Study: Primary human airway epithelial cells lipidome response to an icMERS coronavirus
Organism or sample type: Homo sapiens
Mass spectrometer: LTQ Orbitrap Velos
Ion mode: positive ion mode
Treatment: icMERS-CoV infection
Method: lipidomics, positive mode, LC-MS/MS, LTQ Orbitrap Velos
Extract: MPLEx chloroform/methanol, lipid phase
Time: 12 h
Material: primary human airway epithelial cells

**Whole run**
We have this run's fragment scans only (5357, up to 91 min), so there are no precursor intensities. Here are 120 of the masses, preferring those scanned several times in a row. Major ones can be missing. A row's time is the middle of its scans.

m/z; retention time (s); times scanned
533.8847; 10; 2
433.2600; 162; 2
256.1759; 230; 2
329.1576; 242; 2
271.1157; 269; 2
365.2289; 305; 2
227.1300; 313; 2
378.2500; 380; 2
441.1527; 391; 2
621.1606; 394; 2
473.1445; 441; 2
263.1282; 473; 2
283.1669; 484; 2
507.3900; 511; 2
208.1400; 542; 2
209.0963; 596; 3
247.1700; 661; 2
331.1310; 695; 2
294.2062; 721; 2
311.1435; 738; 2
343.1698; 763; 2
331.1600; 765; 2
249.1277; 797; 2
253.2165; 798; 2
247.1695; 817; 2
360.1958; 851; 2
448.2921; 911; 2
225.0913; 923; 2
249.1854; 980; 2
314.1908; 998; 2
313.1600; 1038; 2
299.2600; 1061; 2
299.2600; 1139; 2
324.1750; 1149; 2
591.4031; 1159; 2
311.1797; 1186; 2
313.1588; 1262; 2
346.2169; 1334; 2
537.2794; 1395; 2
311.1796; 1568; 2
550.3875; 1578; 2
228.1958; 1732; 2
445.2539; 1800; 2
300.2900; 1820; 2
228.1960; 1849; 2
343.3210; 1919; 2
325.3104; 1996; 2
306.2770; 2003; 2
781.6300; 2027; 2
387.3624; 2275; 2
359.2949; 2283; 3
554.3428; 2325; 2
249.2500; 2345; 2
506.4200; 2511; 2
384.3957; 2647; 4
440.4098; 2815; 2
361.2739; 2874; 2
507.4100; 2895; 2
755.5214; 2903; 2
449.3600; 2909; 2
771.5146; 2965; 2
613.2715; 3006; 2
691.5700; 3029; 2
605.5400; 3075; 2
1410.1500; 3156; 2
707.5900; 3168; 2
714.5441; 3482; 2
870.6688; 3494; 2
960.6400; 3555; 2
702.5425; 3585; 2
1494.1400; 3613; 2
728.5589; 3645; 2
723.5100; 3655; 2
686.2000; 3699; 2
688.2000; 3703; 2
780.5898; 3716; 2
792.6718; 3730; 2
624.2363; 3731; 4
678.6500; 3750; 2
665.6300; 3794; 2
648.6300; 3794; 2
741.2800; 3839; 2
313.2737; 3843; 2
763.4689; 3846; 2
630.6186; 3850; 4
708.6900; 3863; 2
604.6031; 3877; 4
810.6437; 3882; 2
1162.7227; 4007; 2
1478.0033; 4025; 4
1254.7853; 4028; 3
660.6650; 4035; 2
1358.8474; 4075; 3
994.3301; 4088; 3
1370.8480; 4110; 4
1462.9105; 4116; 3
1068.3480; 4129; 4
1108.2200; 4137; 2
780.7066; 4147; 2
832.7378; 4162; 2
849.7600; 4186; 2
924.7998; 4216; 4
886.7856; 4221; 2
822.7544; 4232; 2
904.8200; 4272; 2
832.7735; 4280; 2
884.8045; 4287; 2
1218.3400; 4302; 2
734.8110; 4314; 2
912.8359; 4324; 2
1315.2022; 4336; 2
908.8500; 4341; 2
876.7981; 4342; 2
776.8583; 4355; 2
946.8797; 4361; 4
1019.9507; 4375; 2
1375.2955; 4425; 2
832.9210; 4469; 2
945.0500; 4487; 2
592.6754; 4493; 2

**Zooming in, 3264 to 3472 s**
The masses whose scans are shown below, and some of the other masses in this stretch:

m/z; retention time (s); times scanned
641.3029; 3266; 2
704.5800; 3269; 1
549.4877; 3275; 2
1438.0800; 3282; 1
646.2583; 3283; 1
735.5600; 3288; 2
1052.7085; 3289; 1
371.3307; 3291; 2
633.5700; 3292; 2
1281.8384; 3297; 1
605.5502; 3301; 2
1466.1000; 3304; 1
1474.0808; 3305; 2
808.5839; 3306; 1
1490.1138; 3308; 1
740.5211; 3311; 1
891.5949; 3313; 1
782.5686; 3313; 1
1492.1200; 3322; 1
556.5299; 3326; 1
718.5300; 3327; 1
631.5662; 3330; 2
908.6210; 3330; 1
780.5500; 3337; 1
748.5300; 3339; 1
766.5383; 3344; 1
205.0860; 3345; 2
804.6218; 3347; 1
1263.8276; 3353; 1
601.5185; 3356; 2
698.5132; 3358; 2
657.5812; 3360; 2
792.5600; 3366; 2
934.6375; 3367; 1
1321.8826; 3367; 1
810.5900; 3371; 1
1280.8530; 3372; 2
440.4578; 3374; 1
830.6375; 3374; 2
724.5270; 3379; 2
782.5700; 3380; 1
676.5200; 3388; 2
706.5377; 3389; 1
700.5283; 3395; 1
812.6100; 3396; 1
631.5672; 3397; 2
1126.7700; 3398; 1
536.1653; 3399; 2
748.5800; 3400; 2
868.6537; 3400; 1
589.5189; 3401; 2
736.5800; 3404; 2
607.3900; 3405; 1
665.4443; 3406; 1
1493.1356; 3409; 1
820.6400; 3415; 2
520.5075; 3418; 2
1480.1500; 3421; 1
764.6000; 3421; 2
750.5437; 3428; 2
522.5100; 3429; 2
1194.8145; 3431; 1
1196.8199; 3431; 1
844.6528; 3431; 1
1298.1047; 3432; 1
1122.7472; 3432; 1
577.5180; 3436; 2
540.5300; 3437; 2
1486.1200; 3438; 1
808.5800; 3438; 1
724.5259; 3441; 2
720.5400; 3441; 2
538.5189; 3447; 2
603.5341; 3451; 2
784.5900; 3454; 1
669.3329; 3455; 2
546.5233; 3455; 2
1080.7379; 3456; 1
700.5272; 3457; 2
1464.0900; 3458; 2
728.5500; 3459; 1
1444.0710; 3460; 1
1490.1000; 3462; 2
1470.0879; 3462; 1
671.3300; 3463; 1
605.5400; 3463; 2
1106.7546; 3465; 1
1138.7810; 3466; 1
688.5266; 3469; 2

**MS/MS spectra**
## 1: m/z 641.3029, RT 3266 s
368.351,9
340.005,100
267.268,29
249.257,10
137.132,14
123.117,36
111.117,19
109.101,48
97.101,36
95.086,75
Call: Fragments with one fitting formula: 123.117 C9H15+, 111.117 C8H15+, 109.101 C8H13+, 97.101 C7H13+, 95.086 C7H11+. No confident formula. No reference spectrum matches.

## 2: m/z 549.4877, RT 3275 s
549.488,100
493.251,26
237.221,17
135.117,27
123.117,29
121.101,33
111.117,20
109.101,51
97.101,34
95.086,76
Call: Assigned product ions: 109.101 C8H13+, 95.086 C7H11+. Likely formula C35H66O5 ([M+H-H2O]+, ion C35H65O4+). Class: Glycerolipids.

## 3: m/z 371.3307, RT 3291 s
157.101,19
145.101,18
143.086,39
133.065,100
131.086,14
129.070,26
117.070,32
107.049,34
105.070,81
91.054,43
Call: Fragments: 133.065 C9H9O+, 105.070 C8H9+, 91.054 C7H7+. Ion formula probably C26H43O+.

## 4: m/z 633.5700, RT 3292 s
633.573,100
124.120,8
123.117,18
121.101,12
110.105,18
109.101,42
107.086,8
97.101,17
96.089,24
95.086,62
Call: Fragments with one fitting formula: 123.117 C9H15+, 121.101 C9H13+, 109.101 C8H13+, 97.101 C7H13+, 95.086 C7H11+. No confident formula. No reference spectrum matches.

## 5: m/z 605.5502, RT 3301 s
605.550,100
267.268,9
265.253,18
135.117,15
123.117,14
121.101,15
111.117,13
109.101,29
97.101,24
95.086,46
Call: Assigned product ions: 265.253 C18H33O+, 135.117 C10H15+, 121.101 C9H13+, 109.101 C8H13+, 97.101 C7H13+, 95.086 C7H11+. Ion formula C39H73O4+; adduct and structure open. Class: Glycerolipids.

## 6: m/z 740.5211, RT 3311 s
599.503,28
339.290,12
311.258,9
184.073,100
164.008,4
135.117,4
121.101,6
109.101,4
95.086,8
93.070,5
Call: Fragments: 599.503 C39H67O4+, 184.073 C5H15NO4P+. Ion formula C41H75NO8P+; adduct and structure open. Class: Glycerophospholipids.

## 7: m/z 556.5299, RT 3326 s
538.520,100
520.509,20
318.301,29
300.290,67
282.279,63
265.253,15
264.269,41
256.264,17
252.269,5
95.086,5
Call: Assigned product ions: 538.520 C34H68NO3+, 300.290 C18H38NO2+, 282.279 C18H36NO+, 264.269 C18H34N+. Likely formula C34H69NO4 ([M+H]+, ion C34H70NO4+). Class: Sphingolipids.

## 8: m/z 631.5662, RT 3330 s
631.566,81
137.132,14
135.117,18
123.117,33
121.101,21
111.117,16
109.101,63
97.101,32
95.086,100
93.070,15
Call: Assigned product ions: 135.117 C10H15+, 123.117 C9H15+, 121.101 C9H13+, 109.101 C8H13+, 97.101 C7H13+, 95.086 C7H11+. Ion formula probably C41H75O4+.

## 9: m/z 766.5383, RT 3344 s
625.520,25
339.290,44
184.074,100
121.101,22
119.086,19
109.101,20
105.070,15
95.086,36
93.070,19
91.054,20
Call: Fragment formulas: 339.290 C21H39O3+, 184.074 C5H15NO4P+, 95.086 C7H11+. Ion formula C43H77NO8P+; adduct and structure open. Class: Glycerophospholipids.

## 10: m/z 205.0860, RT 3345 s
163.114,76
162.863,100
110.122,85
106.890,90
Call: Ion formula probably C12H13O3+.

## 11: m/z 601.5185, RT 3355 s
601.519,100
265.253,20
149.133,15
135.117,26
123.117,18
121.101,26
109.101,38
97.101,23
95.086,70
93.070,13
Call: Fragments: 121.101 C9H13+, 109.101 C8H13+, 95.086 C7H11+. Likely formula C39H70O5 ([M+H-H2O]+, ion C39H69O4+).

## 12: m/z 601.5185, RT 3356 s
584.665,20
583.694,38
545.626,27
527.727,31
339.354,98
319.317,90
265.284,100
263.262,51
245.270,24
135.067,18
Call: Ion formula probably C39H69O4+. This scan alone may not settle the call.

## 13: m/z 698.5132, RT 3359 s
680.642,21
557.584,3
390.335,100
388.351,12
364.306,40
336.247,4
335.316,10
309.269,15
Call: Ion formula C39H73NO7P+; adduct and structure open. This scan alone may not settle the call.

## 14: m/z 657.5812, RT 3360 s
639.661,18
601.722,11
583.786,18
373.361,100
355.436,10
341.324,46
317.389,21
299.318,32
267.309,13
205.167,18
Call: Ion formula C43H77O4+; adduct and structure open. This scan alone may not settle the call.

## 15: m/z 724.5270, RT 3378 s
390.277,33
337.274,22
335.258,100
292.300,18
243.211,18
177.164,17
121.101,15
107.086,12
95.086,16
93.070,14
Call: Peaks explained: 390.277 C20H41NO4P+, 337.274 C21H37O3+, 335.258 C21H35O3+, 292.300 C20H38N+, 243.211 C18H27+, 177.164 C13H21+. Ion formula C41H75NO7P+; adduct and structure open. Class: Glycerophospholipids.

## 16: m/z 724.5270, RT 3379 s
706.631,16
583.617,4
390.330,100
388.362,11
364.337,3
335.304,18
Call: Ion formula C41H75NO7P+; adduct and structure open. Class: Glycerophospholipids. This scan alone may not settle the call.

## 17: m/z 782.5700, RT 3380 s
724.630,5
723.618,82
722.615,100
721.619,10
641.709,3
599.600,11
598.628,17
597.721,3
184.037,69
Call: Fragment formulas: 598.628 C42H80N+, 184.037 C4H11NO5P+. Ion formula probably C44H81NO8P+. Some main peaks are unassigned, so the spectrum may be mixed.

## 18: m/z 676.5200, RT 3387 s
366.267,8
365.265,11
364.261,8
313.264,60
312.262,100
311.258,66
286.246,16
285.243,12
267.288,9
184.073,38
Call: No confident formula. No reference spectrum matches.

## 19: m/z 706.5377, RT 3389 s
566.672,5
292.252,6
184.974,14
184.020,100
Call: Ion formula probably C38H77NO8P+. This scan alone may not settle the call.

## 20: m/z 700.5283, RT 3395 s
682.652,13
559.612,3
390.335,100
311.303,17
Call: Ion formula probably C39H75NO7P+. This scan alone may not settle the call.

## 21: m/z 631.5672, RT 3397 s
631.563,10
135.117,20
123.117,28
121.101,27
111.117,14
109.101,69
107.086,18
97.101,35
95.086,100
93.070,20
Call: Assigned product ions: 109.101 C8H13+, 95.086 C7H11+. Ion formula probably C41H75O4+.

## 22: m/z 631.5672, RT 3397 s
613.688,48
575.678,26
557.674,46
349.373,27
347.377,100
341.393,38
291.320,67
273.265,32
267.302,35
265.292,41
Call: Ion formula probably C41H75O4+. This scan alone may not settle the call.

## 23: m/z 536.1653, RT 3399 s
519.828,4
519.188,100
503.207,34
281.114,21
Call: Likely siloxane background ion. This scan alone may not settle the call.

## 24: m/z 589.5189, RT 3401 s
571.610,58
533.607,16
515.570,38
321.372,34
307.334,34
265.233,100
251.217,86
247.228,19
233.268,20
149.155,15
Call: Ion formula C38H69O4+; adduct and structure open. This scan alone may not settle the call.

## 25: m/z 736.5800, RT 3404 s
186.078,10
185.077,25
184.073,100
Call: Tentatively the lipid PC O-32:0;O (C40H82NO8P, [M+H]+).

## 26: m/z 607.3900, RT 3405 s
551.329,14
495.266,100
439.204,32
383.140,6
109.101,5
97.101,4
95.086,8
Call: Neutral losses: C4H8 to 551.329. Assigned product ions: 551.329 C34H48O4P+, 495.266 C30H40O4P+, 439.204 C26H32O4P+, 383.140 C22H24O4P+, 109.101 C8H13+, 95.086 C7H11+. Likely formula C38H55O4P ([M+H]+, ion C38H56O4P+).
Chance of each structure for C38H55O4P [M+H]+: CC(C)(C)c1ccc(OP(=O)(Oc2ccc(C(C)(C)C)cc2C(C)(C)C)Oc2ccc(C(C)(C)C)cc2C(C)(C)C)cc1 (in silico) 15% | (2-tert-butylphenyl) bis(2,4-ditert-butylphenyl) phosphate, CC(C)(C)c1ccc(OP(=O)(Oc2ccccc2C(C)(C)C)Oc2ccc(C(C)(C)C)cc2C(C)(C)C)c(C(C)(C)C)c1 6% | not listed 79%

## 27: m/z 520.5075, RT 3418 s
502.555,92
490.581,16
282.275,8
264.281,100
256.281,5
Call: Ion formula C34H66NO2+; adduct and structure open. This scan alone may not settle the call. Some main peaks are unassigned, so the spectrum may be mixed.

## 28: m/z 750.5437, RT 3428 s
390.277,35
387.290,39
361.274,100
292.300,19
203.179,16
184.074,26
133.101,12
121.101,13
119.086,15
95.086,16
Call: Fragments: 390.277 C20H41NO4P+, 387.290 C25H39O3+, 361.274 C23H37O3+, 292.300 C20H38N+, 184.074 C5H15NO4P+, 95.086 C7H11+. Ion formula C43H77NO7P+; adduct and structure open. Class: Glycerophospholipids.

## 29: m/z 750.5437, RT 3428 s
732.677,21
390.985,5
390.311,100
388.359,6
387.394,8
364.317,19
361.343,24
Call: Ion formula C43H77NO7P+; adduct and structure open. This scan alone may not settle the call.

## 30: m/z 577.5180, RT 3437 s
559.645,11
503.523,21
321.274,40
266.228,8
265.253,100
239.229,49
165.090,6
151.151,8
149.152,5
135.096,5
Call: Ion formula probably C37H69O4+.

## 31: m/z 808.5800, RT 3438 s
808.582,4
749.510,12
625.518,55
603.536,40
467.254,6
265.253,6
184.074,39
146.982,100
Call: Neutral losses: C3H9N to 749.510. No confident formula. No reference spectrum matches. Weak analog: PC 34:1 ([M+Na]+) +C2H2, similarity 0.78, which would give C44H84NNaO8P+.

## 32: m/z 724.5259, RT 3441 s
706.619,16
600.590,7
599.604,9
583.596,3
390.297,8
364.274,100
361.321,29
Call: Ion formula C41H75NO7P+; adduct and structure open. Class: Glycerophospholipids. This scan alone may not settle the call.

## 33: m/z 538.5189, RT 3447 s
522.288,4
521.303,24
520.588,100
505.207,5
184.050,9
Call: Ion formula probably C34H68NO3+. This scan alone may not settle the call. Some main peaks are unassigned, so the spectrum may be mixed.

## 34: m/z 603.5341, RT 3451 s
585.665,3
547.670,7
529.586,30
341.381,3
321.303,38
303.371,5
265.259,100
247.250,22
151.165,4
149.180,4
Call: Ion formula probably C39H71O4+. This scan alone may not settle the call. Some main peaks are unassigned, so the spectrum may be mixed.

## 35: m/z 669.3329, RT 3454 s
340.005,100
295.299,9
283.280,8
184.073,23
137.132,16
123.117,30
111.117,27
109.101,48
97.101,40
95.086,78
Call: Fragments with one fitting formula: 123.117 C9H15+, 111.117 C8H15+, 109.101 C8H13+, 97.101 C7H13+, 95.086 C7H11+. No confident formula. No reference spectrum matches.

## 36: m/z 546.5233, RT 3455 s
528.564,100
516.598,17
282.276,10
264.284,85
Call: Ion formula C36H68NO2+; adduct and structure open. This scan alone may not settle the call. Some main peaks are unassigned, so the spectrum may be mixed.

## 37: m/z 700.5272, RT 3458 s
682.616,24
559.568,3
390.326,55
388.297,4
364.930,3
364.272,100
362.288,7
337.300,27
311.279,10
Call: Ion formula C39H75NO7P+; adduct and structure open. Class: Glycerophospholipids. This scan alone may not settle the call.

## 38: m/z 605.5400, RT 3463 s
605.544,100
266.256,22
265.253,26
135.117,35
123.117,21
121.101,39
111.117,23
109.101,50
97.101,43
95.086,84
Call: Fragments with one fitting formula: 135.117 C10H15+, 121.101 C9H13+, 109.101 C8H13+, 97.101 C7H13+, 95.086 C7H11+. Tentative formulas, best first: C41H69N2O+, score 0.75. Top candidate: [M+H]+ of C41H68N2O. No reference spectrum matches.

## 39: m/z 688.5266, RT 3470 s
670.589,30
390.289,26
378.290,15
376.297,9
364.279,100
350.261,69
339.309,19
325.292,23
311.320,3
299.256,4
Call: Ion formula C38H75NO7P+; adduct and structure open. This scan alone may not settle the call.

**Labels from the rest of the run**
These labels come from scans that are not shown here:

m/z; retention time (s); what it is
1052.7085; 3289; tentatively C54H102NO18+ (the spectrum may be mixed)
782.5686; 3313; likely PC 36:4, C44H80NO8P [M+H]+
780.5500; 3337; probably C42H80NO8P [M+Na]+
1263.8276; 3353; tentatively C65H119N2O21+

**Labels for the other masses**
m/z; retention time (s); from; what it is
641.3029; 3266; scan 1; unknown
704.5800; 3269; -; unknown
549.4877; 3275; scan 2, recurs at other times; probably C35H66O5 [M+H-H2O]+ (perhaps background, or a peak's tail)
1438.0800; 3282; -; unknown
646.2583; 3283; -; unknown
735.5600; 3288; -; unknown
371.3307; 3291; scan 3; tentatively C26H43O+
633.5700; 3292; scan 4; unknown
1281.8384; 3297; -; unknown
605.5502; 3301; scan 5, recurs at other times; C39H73O4+ (perhaps background, or a peak's tail)
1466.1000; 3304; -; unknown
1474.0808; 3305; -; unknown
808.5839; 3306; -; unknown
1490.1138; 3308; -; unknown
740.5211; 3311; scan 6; C41H75NO8P+
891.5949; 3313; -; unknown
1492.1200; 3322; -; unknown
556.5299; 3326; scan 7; probably C34H69NO4 [M+H]+
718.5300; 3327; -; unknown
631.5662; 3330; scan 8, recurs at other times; tentatively C41H75O4+ (perhaps background, or a peak's tail)
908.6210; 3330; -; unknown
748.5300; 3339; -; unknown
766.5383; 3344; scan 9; C43H77NO8P+
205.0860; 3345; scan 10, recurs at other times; tentatively C12H13O3+ (perhaps background, or a peak's tail)
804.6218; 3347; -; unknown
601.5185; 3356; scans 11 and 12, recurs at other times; probably C39H70O5 [M+H-H2O]+ (perhaps background, or a peak's tail)
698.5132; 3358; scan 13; probably C39H73NO7P+
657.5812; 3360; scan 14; probably C43H77O4+
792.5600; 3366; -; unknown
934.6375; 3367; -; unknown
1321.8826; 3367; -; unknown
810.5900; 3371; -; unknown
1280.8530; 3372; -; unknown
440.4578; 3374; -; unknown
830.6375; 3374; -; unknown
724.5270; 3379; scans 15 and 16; C41H75NO7P+
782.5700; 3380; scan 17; tentatively C44H81NO8P+ (the spectrum may be mixed)
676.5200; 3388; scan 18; unknown
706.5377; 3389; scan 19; tentatively C38H77NO8P+
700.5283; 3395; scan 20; tentatively C39H75NO7P+
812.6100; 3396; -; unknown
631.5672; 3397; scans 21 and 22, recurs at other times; tentatively C41H75O4+ (perhaps background, or a peak's tail)
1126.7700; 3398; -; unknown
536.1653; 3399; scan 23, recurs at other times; probably a siloxane background ion (perhaps background, or a peak's tail)
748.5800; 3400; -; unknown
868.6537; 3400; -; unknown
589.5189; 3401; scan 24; probably C38H69O4+
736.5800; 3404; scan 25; tentatively PC O-32:0;O, C40H82NO8P [M+H]+
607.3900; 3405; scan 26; probably C38H55O4P [M+H]+
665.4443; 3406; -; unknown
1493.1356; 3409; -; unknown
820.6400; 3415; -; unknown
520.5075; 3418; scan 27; probably C34H66NO2+ (the spectrum may be mixed)
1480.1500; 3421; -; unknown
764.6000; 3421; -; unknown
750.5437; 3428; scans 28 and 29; C43H77NO7P+
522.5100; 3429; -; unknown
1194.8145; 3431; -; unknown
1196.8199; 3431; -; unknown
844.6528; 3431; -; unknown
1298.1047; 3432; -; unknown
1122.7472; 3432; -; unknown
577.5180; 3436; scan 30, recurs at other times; tentatively C37H69O4+ (perhaps background, or a peak's tail)
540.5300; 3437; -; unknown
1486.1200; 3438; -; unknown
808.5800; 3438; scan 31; unknown
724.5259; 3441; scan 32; probably C41H75NO7P+
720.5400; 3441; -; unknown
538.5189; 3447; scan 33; tentatively C34H68NO3+ (the spectrum may be mixed)
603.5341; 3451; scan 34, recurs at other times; tentatively C39H71O4+ (the spectrum may be mixed) (perhaps background, or a peak's tail)
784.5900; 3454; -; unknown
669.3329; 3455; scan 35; unknown
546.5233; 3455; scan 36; probably C36H68NO2+ (the spectrum may be mixed)
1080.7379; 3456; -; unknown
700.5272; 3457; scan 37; probably C39H75NO7P+
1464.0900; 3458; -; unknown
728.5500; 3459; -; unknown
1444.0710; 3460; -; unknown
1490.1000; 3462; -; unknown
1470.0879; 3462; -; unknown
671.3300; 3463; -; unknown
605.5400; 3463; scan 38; unknown
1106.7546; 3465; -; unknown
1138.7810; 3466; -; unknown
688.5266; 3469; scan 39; probably C38H75NO7P+